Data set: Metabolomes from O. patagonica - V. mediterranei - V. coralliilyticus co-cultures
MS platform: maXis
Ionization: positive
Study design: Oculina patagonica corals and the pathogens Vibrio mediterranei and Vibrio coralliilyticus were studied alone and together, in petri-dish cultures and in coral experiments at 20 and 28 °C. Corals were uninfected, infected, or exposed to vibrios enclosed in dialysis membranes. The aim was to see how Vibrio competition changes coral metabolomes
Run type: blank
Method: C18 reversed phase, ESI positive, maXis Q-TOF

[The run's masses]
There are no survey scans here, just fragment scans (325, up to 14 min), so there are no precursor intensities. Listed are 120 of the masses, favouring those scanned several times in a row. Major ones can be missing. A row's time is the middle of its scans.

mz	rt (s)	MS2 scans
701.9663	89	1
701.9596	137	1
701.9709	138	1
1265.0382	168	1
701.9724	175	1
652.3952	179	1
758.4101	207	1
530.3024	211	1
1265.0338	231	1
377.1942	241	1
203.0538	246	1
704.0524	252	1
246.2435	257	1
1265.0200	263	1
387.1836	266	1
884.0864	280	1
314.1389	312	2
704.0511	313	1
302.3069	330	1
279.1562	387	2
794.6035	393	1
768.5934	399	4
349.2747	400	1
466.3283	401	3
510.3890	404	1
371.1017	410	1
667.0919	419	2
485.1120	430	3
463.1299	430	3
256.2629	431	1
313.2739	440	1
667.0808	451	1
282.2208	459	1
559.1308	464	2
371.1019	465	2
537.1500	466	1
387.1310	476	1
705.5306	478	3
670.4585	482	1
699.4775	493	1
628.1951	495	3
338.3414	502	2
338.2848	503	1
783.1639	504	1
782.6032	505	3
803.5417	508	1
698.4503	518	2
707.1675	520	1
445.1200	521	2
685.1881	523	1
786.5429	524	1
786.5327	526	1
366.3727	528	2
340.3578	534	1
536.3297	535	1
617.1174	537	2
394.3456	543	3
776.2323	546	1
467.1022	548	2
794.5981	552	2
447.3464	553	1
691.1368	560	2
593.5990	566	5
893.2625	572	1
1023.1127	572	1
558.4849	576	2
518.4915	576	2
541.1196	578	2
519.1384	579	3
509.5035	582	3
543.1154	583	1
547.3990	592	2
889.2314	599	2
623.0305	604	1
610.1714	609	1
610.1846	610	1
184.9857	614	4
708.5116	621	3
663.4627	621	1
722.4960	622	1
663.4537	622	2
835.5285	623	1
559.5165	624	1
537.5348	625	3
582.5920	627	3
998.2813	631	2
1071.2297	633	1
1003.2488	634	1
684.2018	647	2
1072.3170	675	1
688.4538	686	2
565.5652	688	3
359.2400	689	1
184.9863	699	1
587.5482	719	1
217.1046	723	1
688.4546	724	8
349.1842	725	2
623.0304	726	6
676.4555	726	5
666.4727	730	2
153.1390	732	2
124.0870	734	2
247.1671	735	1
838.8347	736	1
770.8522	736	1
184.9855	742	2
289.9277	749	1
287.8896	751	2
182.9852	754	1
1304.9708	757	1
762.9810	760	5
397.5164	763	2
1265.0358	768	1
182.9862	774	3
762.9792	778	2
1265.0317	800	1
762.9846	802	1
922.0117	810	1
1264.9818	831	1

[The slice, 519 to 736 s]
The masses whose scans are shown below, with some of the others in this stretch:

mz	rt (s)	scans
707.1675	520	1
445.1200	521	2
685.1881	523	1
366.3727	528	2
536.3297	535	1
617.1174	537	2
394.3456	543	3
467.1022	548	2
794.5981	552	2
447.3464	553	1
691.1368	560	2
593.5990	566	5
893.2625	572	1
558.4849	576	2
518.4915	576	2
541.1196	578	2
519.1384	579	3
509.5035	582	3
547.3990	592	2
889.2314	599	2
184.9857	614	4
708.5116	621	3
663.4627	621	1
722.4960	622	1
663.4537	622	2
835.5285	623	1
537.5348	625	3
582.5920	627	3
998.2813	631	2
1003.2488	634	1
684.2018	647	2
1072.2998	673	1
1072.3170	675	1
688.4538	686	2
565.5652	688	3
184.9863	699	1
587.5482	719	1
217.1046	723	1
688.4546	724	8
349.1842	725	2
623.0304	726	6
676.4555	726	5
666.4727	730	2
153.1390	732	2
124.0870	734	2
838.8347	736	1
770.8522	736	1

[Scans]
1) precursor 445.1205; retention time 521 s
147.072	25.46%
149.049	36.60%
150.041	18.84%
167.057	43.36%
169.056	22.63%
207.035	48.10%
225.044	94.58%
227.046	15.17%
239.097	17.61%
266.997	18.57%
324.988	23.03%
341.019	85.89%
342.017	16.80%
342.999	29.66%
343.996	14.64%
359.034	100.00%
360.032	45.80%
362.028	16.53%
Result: Likely siloxane background ion. Confidence 0.95.

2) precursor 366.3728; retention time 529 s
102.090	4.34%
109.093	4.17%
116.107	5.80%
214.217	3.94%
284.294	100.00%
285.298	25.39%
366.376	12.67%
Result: Tentatively N-cyclohexyloctadecanamide, CCCCCCCCCCCCCCCCCC(=O)NC1CCCCC1 or a related isomer (C24H47NO, [M+H]+). This scan alone may not settle the call. Confidence 0.60.
Annotated peaks: m/z 116.107 C6H14NO+; m/z 284.294 C18H38NO+; m/z 366.376 C24H48NO+ precursor

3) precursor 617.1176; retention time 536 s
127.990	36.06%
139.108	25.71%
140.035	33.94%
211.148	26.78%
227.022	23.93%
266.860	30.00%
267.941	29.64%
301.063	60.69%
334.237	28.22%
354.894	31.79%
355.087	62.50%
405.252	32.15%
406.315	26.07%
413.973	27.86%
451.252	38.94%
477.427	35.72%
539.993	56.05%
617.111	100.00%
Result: Fragments with one fitting formula: 140.035 C6H6NO3+.

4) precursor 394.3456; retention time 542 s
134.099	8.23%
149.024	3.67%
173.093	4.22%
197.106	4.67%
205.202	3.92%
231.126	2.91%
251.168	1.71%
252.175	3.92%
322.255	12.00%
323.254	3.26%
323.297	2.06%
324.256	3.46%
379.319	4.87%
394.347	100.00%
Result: Tentatively DODPA, CC(C)(C)CC(C)(C)c1ccc(Nc2ccc(C(C)(C)CC(C)(C)C)cc2)cc1 (C28H43N, [M+H]+).

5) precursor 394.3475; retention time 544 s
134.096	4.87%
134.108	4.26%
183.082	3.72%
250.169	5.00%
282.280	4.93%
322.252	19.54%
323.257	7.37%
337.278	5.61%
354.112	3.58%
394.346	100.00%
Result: Tentatively DODPA, CC(C)(C)CC(C)(C)c1ccc(Nc2ccc(C(C)(C)CC(C)(C)C)cc2)cc1 (C28H43N, [M+H]+). Confidence 0.57.
Possible structures for C28H43N [M+H]+ (probability): DODPA, CC(C)(C)CC(C)(C)c1ccc(Nc2ccc(C(C)(C)CC(C)(C)C)cc2)cc1: 0.57; something else: 0.43
Annotated peaks: m/z 134.096 C9H12N+; m/z 322.252 C23H32N+; m/z 394.346 C28H44N+ precursor

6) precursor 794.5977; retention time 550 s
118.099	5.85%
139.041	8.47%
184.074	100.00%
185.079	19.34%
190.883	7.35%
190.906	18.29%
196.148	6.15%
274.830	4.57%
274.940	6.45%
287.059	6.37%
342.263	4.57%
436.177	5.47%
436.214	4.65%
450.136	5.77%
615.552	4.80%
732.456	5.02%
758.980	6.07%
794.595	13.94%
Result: Tentative composition C46H85NO7P+. This scan alone may not settle the call. Confidence 0.55.
Annotated peaks: m/z 184.074 C5H15NO4P+; m/z 342.263 C19H36NO4+

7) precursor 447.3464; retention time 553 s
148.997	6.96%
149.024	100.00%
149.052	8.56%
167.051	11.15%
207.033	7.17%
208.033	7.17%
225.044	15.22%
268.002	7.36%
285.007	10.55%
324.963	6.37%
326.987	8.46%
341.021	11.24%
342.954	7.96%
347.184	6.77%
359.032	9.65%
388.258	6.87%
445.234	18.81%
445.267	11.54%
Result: Composition C28H47O4+; not identified further. Confidence 0.92.
Possible structures for C28H46O4 [M+H]+ (probability): Didecyl phthalate, CCCCCCCCCCOC(=O)c1ccccc1C(=O)OCCCCCCCCCC: 0.06; bis(2-propylheptyl) benzene-1,2-dicarboxylate, CCCCCC(CCC)COC(=O)c1ccccc1C(=O)OCC(CCC)CCCCC: 0.05; something else: 0.89
Annotated peaks: m/z 149.024 C8H5O3+

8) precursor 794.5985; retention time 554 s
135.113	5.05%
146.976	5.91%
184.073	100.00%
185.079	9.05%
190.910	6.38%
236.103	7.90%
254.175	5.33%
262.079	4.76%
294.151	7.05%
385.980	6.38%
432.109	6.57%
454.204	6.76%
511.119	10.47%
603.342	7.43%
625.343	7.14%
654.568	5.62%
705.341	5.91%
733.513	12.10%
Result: Tentatively the lipid PC O-38:5 (C46H84NO7P, [M+H]+). This scan alone may not settle the call. Confidence 0.62.
Annotated peaks: m/z 184.073 C5H15NO4P+; m/z 236.103 C9H19NO4P+; m/z 254.175 C14H24NO3+; m/z 294.151 C19H20NO2+

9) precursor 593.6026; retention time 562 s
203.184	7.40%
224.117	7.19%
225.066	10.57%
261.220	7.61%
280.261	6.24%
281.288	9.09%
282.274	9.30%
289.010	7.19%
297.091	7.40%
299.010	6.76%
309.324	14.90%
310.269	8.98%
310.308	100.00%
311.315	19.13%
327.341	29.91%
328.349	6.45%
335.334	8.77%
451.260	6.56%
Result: Tentative composition C38H77N2O2+. This scan alone may not settle the call.

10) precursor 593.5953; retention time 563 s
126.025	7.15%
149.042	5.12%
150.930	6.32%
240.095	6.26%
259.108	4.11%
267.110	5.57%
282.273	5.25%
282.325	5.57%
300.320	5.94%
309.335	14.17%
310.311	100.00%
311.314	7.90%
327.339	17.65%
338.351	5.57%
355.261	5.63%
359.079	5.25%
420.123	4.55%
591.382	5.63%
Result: Ion C38H77N2O2+, likely [M+H]+ of C38H76N2O2; structure open. Confidence 0.75.
Possible structures for C38H76N2O2 [M+H]+ (probability): CCCCCCCCCCCCCCCCCC(=O)NCCNC(=O)CCCCCCCCCCCCCCCCC: 0.38; CC(C)CCCCCCCCCCCCCCC(=O)NCCNC(=O)CCCCCCCCCCCCCCC(C)C: 0.07; something else: 0.55
Annotated peaks: m/z 310.311 C20H40NO+; m/z 327.339 C20H43N2O+

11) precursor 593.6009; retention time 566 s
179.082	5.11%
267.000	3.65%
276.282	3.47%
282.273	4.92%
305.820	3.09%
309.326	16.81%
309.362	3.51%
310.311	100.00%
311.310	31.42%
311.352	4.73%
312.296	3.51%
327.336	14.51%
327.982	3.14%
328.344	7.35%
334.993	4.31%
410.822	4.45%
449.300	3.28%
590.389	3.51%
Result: Tentatively CCCCCCCCCCCCCCCCCC(=O)NCCNC(=O)CCCCCCCCCCCCCCCCC or a related isomer (C38H76N2O2, [M+H]+). This scan alone may not settle the call. Confidence 0.53.
Annotated peaks: m/z 309.326 C20H41N2+; m/z 310.311 C20H40NO+; m/z 327.336 C20H43N2O+

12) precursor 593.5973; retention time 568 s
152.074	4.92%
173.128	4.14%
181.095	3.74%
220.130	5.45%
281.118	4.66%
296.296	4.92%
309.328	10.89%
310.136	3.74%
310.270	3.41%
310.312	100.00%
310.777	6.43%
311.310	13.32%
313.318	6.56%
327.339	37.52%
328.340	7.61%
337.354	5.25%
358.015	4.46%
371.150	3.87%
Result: Ion C38H77N2O2+, likely [M+H]+ of C38H76N2O2; structure open. This scan alone may not settle the call. Confidence 0.70.
Possible structures for C38H76N2O2 [M+H]+ (probability): CCCCCCCCCCCCCCCCCC(=O)NCCNC(=O)CCCCCCCCCCCCCCCCC: 0.27; CC(C)CCCCCCCCCCCCCCC(=O)NCCNC(=O)CCCCCCCCCCCCCCC(C)C: 0.07; something else: 0.66
Annotated peaks: m/z 173.128 C8H17N2O2+; m/z 296.296 C19H38NO+; m/z 309.328 C20H41N2+; m/z 310.312 C20H40NO+; m/z 327.339 C20H43N2O+

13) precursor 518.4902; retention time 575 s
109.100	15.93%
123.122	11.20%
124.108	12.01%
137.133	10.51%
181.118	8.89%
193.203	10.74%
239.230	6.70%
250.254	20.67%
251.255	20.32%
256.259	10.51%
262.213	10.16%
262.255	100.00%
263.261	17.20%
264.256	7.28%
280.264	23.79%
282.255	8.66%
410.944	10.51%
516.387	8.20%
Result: Probably Cer 34:2;O2, C34H65NO3, as [M+H-H2O]+. Confidence 0.77.
Annotated peaks: m/z 109.100 C8H13+; m/z 137.133 C10H17+; m/z 250.254 C17H32N+; m/z 262.255 C18H32N+; m/z 280.264 C18H34NO+

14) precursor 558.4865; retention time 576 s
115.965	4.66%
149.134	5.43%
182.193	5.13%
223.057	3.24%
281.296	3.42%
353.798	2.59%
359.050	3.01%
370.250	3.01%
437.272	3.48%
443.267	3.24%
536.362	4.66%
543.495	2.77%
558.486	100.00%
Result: Tentative composition C34H65NNaO3+. This ion alone may not settle the call.

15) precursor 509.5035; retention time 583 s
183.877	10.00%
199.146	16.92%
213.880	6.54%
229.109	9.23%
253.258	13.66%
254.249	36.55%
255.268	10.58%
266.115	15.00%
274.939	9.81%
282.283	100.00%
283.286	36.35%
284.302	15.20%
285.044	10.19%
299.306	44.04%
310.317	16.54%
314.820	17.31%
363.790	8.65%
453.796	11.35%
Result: Composition C32H65N2O2+; not identified further. This scan alone may not settle the call.

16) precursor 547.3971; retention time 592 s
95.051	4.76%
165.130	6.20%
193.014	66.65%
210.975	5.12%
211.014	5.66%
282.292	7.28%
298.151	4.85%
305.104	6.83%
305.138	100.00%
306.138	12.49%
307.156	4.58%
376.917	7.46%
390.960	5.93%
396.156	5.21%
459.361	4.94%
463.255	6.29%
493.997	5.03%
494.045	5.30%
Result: Ion C33H55O6+, likely [M+H]+ of C33H54O6; structure open. This scan alone may not settle the call. Confidence 0.83.
Possible structures for C33H54O6 [M+H]+ (probability): trioctyl benzene-1,2,4-tricarboxylate, CCCCCCCCOC(=O)c1ccc(C(=O)OCCCCCCCC)c(C(=O)OCCCCCCCC)c1: 0.35; Tris(2-ethylhexyl)trimellitate, CCCCC(CC)COC(=O)c1ccc(C(=O)OCC(CC)CCCC)c(C(=O)OCC(CC)CCCC)c1: 0.23; something else: 0.42
Annotated peaks: m/z 193.014 C9H5O5+; m/z 305.138 C17H21O5+; m/z 307.156 C17H23O5+

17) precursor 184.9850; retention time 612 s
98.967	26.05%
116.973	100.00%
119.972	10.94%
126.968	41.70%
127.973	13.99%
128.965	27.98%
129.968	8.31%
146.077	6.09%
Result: Likely inorganic or metal-containing ion. Confidence 0.80.

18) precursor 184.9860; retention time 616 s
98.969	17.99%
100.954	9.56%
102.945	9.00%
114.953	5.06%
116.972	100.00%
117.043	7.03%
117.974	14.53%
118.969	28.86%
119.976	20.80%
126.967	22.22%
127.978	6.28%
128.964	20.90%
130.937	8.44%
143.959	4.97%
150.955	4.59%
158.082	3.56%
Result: Likely inorganic or metal-containing ion. Confidence 0.80.

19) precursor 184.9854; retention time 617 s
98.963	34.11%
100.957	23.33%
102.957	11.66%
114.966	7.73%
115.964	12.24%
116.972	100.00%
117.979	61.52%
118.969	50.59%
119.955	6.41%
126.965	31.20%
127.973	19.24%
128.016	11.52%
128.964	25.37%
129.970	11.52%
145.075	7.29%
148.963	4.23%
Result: Likely inorganic or metal-containing ion. Confidence 0.80.

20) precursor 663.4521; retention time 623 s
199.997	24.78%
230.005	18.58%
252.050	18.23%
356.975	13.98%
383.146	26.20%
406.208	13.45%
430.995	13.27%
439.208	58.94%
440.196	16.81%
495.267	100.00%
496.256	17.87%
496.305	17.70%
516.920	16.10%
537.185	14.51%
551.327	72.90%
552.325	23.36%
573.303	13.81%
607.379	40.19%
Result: Composition C42H64O4P+; not identified further. Some main peaks are unassigned, so the spectrum may be mixed.

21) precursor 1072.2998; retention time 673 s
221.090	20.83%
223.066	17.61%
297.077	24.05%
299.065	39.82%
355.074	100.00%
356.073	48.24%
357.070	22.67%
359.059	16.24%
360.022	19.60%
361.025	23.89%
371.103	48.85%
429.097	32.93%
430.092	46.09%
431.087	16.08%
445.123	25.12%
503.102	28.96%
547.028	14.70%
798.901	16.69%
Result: Likely siloxane background ion. This scan alone may not settle the call. Confidence 0.93.

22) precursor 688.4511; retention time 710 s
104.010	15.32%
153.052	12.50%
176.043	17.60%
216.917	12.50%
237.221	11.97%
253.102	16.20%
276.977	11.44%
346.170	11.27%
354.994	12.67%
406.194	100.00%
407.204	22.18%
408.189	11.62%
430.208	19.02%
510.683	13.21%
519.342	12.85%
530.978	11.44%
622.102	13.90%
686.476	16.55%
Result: Candidate ion formulas, none certain: C34H68NNaO9P+ 0.10.

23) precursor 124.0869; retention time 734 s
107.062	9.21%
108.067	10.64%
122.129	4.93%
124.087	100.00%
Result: Ion C6H10N3+, likely [M+H]+ of C6H9N3; structure open. Confidence 0.98.
Possible structures for C6H9N3 [M+H]+ (probability): benzene-1,3,5-triamine, Nc1cc(N)cc(N)c1: 0.37; benzene-1,2,4-triamine, Nc1ccc(N)c(N)c1: 0.24; 5-methyl-6-methylidenepyridazin-1-amine, C=C1C(C)=CC=NN1N: 0.04; something else: 0.35
Annotated peaks: m/z 107.062 C6H7N2+; m/z 124.087 C6H10N3+ precursor

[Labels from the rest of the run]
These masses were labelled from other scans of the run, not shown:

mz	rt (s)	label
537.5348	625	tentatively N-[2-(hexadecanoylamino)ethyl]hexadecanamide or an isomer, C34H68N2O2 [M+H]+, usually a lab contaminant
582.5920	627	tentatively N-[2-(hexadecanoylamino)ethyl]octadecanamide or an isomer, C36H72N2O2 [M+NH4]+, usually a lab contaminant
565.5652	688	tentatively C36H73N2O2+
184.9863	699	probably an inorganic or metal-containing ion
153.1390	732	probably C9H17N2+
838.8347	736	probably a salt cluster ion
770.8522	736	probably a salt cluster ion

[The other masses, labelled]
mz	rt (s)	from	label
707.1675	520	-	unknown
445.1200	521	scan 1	probably a siloxane background ion
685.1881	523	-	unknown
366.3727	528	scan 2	tentatively N-cyclohexyloctadecanamide or an isomer, C24H47NO [M+H]+, usually a lab contaminant
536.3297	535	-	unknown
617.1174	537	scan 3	unknown
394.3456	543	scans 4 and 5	tentatively DODPA, C28H43N [M+H]+, usually a lab contaminant
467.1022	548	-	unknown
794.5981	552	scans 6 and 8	tentatively PC O-38:5, C46H84NO7P [M+H]+
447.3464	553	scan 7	C28H47O4+
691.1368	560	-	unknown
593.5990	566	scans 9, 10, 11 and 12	tentatively CCCCCCCCCCCCCCCCCC(=O)NCCNC(=O)CCCCCCCCCCCCCCCCC or an isomer, C38H76N2O2 [M+H]+, usually a lab contaminant
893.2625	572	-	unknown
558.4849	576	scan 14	tentatively C34H65NNaO3+
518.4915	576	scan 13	likely Cer 34:2;O2, C34H65NO3 [M+H-H2O]+
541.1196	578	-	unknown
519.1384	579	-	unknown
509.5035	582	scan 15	probably C32H65N2O2+
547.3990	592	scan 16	probably C33H54O6 [M+H]+
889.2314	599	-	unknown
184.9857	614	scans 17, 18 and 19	probably an inorganic or metal-containing ion
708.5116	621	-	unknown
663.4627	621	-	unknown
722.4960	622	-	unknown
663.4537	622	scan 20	probably C42H64O4P+ (the spectrum may be mixed)
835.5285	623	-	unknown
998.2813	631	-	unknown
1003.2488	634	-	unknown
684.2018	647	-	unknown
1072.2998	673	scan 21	probably a siloxane background ion
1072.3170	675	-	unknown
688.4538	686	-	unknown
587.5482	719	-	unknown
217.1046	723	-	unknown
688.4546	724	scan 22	unknown
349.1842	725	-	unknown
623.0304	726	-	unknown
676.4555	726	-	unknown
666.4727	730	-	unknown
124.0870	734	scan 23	probably C6H9N3 [M+H]+